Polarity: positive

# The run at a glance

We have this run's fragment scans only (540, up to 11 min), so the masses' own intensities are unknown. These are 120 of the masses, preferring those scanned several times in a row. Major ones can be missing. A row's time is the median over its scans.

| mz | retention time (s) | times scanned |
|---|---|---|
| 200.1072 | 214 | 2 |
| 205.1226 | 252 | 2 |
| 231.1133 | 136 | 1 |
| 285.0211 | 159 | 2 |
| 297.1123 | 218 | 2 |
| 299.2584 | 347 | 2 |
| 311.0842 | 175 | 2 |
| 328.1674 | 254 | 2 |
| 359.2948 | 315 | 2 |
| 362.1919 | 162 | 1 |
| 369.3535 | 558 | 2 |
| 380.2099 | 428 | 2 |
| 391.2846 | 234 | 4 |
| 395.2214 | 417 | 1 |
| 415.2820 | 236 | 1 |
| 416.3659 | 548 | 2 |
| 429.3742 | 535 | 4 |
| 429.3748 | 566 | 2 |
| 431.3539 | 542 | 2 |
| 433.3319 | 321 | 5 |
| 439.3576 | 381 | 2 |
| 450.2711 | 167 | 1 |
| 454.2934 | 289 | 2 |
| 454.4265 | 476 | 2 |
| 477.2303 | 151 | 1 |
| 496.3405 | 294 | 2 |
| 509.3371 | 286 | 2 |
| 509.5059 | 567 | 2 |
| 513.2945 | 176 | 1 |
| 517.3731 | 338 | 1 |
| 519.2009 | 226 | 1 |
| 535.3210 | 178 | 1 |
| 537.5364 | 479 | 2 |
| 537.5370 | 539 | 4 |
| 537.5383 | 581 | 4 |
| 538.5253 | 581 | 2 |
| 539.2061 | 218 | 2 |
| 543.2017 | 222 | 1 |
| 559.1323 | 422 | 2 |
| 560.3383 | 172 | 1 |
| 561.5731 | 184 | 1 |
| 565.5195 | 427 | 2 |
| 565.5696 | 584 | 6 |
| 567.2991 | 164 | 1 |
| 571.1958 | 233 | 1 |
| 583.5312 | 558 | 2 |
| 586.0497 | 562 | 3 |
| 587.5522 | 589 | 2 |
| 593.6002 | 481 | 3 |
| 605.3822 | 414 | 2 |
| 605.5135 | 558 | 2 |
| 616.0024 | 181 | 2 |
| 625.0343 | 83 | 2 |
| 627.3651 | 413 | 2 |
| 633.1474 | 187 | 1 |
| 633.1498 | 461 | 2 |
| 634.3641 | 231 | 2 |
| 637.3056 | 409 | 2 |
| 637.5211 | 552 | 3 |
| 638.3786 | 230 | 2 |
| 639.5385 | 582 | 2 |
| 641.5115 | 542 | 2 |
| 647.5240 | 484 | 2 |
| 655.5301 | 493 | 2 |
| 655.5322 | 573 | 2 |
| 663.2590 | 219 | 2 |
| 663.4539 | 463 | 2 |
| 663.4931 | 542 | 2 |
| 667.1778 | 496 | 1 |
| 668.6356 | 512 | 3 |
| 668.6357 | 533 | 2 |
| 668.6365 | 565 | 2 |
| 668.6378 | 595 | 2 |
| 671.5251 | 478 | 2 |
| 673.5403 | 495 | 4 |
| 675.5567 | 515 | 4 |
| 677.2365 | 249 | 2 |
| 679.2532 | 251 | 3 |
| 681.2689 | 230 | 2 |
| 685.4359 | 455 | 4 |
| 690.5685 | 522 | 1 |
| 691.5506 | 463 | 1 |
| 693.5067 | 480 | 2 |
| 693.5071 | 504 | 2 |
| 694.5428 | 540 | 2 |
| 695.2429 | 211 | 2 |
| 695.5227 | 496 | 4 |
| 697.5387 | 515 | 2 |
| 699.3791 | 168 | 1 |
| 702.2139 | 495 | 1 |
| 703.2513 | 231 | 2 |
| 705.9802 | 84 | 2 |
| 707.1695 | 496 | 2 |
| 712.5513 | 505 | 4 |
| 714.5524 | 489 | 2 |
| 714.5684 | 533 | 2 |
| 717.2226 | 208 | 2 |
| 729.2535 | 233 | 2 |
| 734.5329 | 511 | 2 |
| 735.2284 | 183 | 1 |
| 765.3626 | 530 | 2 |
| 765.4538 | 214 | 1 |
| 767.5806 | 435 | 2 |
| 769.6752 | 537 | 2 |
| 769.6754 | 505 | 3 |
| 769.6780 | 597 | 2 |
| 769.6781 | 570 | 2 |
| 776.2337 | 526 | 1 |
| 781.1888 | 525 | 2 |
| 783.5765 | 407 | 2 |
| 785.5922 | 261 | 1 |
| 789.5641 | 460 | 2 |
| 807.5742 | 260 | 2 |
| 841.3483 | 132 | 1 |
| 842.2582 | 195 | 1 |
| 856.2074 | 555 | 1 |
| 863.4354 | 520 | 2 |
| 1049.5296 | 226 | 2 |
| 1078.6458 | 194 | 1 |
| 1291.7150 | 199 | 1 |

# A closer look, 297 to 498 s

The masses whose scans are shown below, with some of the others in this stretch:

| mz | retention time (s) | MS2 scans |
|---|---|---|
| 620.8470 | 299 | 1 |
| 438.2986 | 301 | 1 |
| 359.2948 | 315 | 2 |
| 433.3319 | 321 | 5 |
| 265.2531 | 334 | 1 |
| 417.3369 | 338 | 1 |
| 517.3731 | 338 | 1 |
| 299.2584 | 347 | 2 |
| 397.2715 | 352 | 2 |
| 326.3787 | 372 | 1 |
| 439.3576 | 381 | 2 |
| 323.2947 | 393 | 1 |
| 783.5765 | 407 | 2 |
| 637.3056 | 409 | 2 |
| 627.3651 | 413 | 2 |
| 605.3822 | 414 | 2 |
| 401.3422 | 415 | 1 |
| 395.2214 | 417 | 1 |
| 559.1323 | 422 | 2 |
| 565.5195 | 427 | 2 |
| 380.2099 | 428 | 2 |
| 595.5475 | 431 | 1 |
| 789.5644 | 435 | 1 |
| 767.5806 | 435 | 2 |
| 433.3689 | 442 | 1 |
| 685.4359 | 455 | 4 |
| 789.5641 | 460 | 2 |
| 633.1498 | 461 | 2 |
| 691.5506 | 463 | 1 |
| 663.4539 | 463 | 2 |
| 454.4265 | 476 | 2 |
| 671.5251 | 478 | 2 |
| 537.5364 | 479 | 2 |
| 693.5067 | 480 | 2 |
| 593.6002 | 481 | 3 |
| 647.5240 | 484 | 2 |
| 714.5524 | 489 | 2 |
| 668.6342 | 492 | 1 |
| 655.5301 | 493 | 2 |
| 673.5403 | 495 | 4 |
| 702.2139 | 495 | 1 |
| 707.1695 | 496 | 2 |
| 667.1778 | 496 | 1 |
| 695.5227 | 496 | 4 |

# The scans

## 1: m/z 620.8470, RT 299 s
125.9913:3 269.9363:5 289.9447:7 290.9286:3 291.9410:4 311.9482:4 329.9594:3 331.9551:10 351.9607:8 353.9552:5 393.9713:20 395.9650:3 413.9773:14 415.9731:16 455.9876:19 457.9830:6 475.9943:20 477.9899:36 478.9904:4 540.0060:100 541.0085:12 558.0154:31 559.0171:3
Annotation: Likely inorganic or metal-containing ion. (p = 0.80)

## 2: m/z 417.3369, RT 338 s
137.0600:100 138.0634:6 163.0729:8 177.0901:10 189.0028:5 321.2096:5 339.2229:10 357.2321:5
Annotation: Composition C27H45O3+; not identified further. A better scan would help confirm this. (p = 0.97).
Fragment ions: 137.0600: C8H9O2+

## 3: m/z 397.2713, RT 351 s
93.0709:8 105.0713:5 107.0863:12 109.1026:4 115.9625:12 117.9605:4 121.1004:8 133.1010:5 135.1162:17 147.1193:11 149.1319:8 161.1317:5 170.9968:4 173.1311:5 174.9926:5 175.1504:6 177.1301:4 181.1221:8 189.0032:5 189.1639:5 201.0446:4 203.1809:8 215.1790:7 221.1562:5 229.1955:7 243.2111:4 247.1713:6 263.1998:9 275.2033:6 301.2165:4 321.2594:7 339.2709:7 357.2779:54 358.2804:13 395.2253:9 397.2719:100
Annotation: Tentative composition C24H38NaO3+. (p = 0.53).
Fragment ions: 93.0709: C7H9+; 107.0863: C8H11+; 121.1004: C9H13+; 133.1010: C10H13+; 135.1162: C10H15+; 149.1319: C11H17+; 181.1221: C11H17O2+; 189.1639: C14H21+; 215.1790: C16H23+ (loss of C8H15NaO3); 229.1955: C17H25+ (loss of C7H13NaO3); 243.2111: C18H27+ (loss of C6H11NaO3); 301.2165: C20H29O2+ (loss of C4H9NaO); 321.2594: C24H33+; 397.2719: precursor

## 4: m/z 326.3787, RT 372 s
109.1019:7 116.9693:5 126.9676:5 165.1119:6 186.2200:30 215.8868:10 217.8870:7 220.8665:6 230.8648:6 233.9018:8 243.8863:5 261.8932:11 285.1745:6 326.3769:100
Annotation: Tentative composition C22H48N+.

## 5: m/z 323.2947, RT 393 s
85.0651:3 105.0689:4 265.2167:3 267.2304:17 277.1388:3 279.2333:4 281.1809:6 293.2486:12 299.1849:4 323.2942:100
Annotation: Tentative composition C21H39O2+. A better scan would help confirm this.

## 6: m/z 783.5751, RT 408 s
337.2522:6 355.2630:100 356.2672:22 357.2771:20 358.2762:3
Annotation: [M+H]+ of C48H78O8; a weak lead is CC(CCC(=O)O)C1CCC2C3C(O)CC4CC(OC(=O)CCC(C)C5CCC6C7C(O)CC8CC(O)CCC8(C)C7CC(O)C56C)CCC4(C)C3CCC12C or something close to it. (p = 0.51).
Possible structures for C48H78O8 [M+H]+ (probability): CC(CCC(=O)O)C1CCC2C3C(O)CC4CC(OC(=O)CCC(C)C5CCC6C7C(O)CC8CC(O)CCC8(C)C7CC(O)C56C)CCC4(C)C3CCC12C: 0.37; CC(CCC(=O)OC1CCC2(C)C(C1)CC(O)C1C2CC(O)C2(C)C(C(C)CCC(=O)O)CCC12)C1CCC2C3CCC4CC(O)CCC4(C)C3CC(O)C12C: 0.12; CC(CCC(=O)OC1CCC2(C)C(C1)CC(O)C1C2CC(O)C2(C)C(C(C)CCC(=O)O)CCC12)C1CCC2C3C(O)CC4CC(O)CCC4(C)C3CCC12C: 0.07; not listed: 0.44
Fragment ions: 337.2522: C24H33O+; 355.2630: C24H35O2+

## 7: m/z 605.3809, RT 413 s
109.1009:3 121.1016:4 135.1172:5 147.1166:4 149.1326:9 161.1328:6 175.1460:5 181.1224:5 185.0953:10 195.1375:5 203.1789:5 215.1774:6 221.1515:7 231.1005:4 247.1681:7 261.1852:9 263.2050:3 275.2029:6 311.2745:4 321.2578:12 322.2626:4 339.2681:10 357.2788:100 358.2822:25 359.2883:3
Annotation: Likely formula C38H52O6 ([M+H]+, ion C38H53O6+). (p = 0.86).
Possible structures for C38H52O6 [M+H]+ (probability): COc1ccc2cc(C(C)C(=O)OC3CCC4(C)C(CCC5C4CC(O)C4(C)C(C(C)CCC(=O)O)CCC54)C3)ccc2c1 (in silico): 0.17; not listed: 0.83
Fragment ions: 121.1016: C9H13+; 135.1172: C10H15+; 147.1166: C11H15+; 149.1326: C11H17+; 161.1328: C12H17+; 181.1224: C11H17O2+; 195.1375: C12H19O2+; 203.1789: C15H23+; 261.1852: C17H25O2+; 321.2578: C24H33+; 339.2681: C24H35O+; 357.2788: C24H37O2+

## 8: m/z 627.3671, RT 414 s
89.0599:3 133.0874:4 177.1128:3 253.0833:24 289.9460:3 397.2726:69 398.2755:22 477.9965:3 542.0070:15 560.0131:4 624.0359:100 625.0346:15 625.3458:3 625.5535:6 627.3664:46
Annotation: Elutes with scan 7, and the two masses fit one molecule, C38H52O6, as [M+H]+ there and [M+Na]+ here. The ion is then C38H52NaO6+.

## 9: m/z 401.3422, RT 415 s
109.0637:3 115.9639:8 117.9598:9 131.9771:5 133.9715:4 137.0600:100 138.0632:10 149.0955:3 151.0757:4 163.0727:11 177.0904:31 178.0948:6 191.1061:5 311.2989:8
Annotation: Likely formula C27H44O2 ([M+H]+, ion C27H45O2+). A better scan would help confirm this. (p = 0.72).
Possible structures for C27H44O2 [M+H]+ (probability): 2,8-dimethyl-2-(4,8,12-trimethyltridecyl)chromen-6-ol, Cc1cc(O)cc2c1OC(C)(CCCC(C)CCCC(C)CCCC(C)C)C=C2: 0.12; CC(=CCCC(C)CCCC1(C)CCc2cc(O)cc(C)c2O1)CCCC(C)C: 0.05; CC(C)=CCCC(C)CCCC(C)CCCC1(C)CCc2cc(O)cc(C)c2O1: 0.04; CC(=CCCC1(C)CCc2cc(O)cc(C)c2O1)CCCC(C)CCCC(C)C: 0.03; not listed: 0.76
Fragment ions: 137.0600: C8H9O2+; 151.0757: C9H11O2+; 177.0904: C11H13O2+; 191.1061: C12H15O2+

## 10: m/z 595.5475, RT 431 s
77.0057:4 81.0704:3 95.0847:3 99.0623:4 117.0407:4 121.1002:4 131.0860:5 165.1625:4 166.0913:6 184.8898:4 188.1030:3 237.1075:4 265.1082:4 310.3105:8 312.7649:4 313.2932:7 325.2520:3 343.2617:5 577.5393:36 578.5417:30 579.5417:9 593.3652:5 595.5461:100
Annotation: Neutral losses: H2O to 577.5393. Fragments with one fitting formula: 131.0860 C10H11+, 81.0704 C6H9+.

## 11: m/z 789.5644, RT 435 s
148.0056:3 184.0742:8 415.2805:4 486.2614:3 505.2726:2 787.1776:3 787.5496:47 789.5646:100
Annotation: Tentative composition C48H78NaO7+. A better scan would help confirm this.

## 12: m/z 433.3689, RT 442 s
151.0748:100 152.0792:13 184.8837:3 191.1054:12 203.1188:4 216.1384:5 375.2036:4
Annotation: Candidate ion formulas, none certain: C28H49O3+ 0.58. The first would be C28H48O3 as [M+H]+.

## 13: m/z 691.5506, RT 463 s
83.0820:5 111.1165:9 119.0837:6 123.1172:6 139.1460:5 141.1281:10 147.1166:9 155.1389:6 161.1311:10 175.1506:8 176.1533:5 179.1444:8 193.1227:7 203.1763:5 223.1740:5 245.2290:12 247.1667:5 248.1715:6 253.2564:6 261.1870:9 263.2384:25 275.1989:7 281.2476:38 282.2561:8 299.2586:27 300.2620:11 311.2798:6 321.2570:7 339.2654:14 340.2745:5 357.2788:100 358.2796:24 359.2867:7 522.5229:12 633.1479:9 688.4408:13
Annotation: Tentative composition C42H75O7+. (p = 0.80).
Fragment ions: 111.1165: C8H15+; 123.1172: C9H15+; 141.1281: C9H17O+; 147.1166: C11H15+; 193.1227: C12H17O2+; 263.2384: C18H31O+; 281.2476: C18H33O2+; 299.2586: C18H35O3+; 321.2570: C24H33+; 357.2788: C24H37O2+

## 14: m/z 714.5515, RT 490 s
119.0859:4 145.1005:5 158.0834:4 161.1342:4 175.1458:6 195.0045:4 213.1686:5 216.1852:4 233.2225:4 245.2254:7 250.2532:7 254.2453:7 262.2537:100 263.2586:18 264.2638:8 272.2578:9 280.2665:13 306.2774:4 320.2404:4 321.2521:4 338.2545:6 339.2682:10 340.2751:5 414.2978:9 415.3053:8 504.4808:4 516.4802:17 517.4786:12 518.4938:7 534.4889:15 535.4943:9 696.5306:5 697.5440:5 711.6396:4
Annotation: Tentatively the lipid HexCer 34:2;O3 (C40H75NO9, [M+H]+). (p = 0.51).
Fragment ions: 119.0859: C9H11+; 145.1005: C11H13+; 250.2532: C17H32N+; 262.2537: C18H32N+; 272.2578: C16H34NO2+; 338.2545: C16H36NO6+; 339.2682: C24H35O+; 415.3053: C23H43O6+; 516.4802: C34H62NO2+ (loss of C6H14O7); 517.4786: C38H61+; 518.4938: C34H64NO2+ (loss of C6H12O7); 534.4889: C34H64NO3+ (loss of C6H12O6)

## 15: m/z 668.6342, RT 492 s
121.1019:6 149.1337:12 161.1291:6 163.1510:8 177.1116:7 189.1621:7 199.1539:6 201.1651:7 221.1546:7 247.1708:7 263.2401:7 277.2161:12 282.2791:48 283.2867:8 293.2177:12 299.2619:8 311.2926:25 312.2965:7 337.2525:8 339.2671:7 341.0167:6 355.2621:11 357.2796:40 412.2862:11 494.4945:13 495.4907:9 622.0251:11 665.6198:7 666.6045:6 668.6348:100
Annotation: Tentative composition C45H82NO2+. (p = 0.78).
Fragment ions: 121.1019: C9H13+; 149.1337: C11H17+; 201.1651: C15H21+; 221.1546: C14H21O2+; 247.1708: C16H23O2+; 277.2161: C18H29O2+; 282.2791: C18H36NO+; 299.2619: C21H33N+•; 337.2525: C24H33O+; 355.2621: C24H35O2+; 357.2796: C24H37O2+; 494.4945: C32H64NO2+ (loss of C13H18); 668.6348: precursor

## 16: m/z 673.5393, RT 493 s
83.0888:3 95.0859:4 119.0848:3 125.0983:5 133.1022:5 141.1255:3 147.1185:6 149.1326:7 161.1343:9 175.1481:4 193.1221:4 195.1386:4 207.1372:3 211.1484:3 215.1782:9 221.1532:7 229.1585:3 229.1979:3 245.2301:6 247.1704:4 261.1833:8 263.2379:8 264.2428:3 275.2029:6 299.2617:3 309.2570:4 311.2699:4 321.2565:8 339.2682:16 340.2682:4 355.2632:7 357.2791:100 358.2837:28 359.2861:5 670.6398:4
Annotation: Tentative composition C42H73O6+. (p = 0.55).
Possible structures for C42H72O6 [M+H]+ (probability): CCCCCCC(O)CC=CCCCCCCCC(=O)OC1CCC2(C)C(CCC3C2CC(O)C2(C)C(C(C)CCC(=O)O)CCC32)C1 (in silico): 0.07; CCCCCCC(O)CC=CCCCCCCCC(=O)OC1CCC2(C)C(C1)CC(O)C1C2CCC2(C)C(C(C)CCC(=O)O)CCC12 (in silico): 0.04; not listed: 0.89
Fragment ions: 133.1022: C10H13+; 149.1326: C11H17+; 193.1221: C12H17O2+; 195.1386: C12H19O2+; 221.1532: C14H21O2+; 247.1704: C16H23O2+; 263.2379: C18H31O+; 339.2682: C24H35O+; 355.2632: C24H35O2+; 357.2791: C24H37O2+

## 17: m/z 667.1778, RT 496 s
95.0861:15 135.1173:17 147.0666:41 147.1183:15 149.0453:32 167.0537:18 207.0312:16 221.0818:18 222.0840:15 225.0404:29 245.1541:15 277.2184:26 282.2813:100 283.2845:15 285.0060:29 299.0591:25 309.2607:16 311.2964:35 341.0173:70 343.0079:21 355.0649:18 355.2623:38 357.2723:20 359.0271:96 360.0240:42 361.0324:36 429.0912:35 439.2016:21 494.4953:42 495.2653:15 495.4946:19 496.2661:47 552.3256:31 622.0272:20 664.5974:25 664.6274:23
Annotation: Likely siloxane background ion. A better scan would help confirm this. (p = 0.93)

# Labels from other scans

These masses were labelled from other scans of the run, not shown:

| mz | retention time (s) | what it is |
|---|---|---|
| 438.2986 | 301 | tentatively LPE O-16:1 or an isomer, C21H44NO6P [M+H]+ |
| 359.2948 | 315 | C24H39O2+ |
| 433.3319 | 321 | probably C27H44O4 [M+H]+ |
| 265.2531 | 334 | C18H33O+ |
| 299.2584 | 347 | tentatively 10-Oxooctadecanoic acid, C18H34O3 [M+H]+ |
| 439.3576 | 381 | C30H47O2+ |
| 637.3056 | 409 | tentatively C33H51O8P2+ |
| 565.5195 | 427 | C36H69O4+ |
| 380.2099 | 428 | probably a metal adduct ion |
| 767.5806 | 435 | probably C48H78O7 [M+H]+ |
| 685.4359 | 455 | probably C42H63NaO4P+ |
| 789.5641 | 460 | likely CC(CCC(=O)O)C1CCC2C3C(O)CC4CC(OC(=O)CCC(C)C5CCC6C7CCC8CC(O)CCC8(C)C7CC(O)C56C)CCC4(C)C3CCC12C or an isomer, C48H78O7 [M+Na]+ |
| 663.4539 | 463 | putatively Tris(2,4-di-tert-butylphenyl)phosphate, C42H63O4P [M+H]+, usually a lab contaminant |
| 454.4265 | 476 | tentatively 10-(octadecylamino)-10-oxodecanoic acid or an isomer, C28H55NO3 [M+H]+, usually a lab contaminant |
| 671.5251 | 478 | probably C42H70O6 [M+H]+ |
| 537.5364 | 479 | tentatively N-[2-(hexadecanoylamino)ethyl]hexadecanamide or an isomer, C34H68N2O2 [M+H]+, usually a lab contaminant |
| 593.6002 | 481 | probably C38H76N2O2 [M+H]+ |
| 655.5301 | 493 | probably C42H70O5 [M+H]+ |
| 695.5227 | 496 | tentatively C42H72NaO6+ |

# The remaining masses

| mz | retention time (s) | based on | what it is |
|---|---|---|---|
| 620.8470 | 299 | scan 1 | probably an inorganic or metal-containing ion |
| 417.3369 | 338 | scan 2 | probably C27H45O3+ |
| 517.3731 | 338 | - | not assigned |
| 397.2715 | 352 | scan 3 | tentatively C24H38NaO3+ |
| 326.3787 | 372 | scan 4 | tentatively C22H48N+ |
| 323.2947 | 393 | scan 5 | tentatively C21H39O2+ |
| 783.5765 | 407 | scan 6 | tentatively CC(CCC(=O)O)C1CCC2C3C(O)CC4CC(OC(=O)CCC(C)C5CCC6C7C(O)CC8CC(O)CCC8(C)C7CC(O)C56C)CCC4(C)C3CCC12C or an isomer, C48H78O8 [M+H]+ |
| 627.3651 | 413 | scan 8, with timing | probably [M+Na]+ of the molecule that gives 605.3822 (C38H52O6) |
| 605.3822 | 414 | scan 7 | probably C38H52O6 [M+H]+ |
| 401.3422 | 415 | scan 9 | probably C27H44O2 [M+H]+ |
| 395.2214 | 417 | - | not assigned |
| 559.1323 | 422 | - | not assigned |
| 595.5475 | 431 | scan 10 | not assigned |
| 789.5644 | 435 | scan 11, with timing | probably [M+Na]+ of the molecule that gives 767.5806 (C48H78O7) |
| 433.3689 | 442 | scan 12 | not assigned |
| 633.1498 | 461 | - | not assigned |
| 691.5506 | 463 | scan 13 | tentatively C42H75O7+ |
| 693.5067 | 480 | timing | probably [M+Na]+ of the molecule that gives 671.5251 (C42H70O6) |
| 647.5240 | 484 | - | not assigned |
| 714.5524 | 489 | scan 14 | tentatively HexCer 34:2;O3, C40H75NO9 [M+H]+ |
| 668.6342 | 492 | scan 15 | tentatively C45H82NO2+ |
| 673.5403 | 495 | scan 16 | tentatively C42H73O6+ |
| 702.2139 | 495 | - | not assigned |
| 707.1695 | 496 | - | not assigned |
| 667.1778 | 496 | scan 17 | probably a siloxane background ion |

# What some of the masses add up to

- At 414 s, 2 masses probably come from one molecule, C38H52O6: 605.3822 [M+H]+ and 627.3651 [M+Na]+.
- At 435 s, 2 masses probably come from one molecule, C48H78O7: 767.5806 [M+H]+ and 789.5644 [M+Na]+.
- At 478 s, 2 masses probably come from one molecule, C42H70O6: 671.5251 [M+H]+ and 693.5067 [M+Na]+.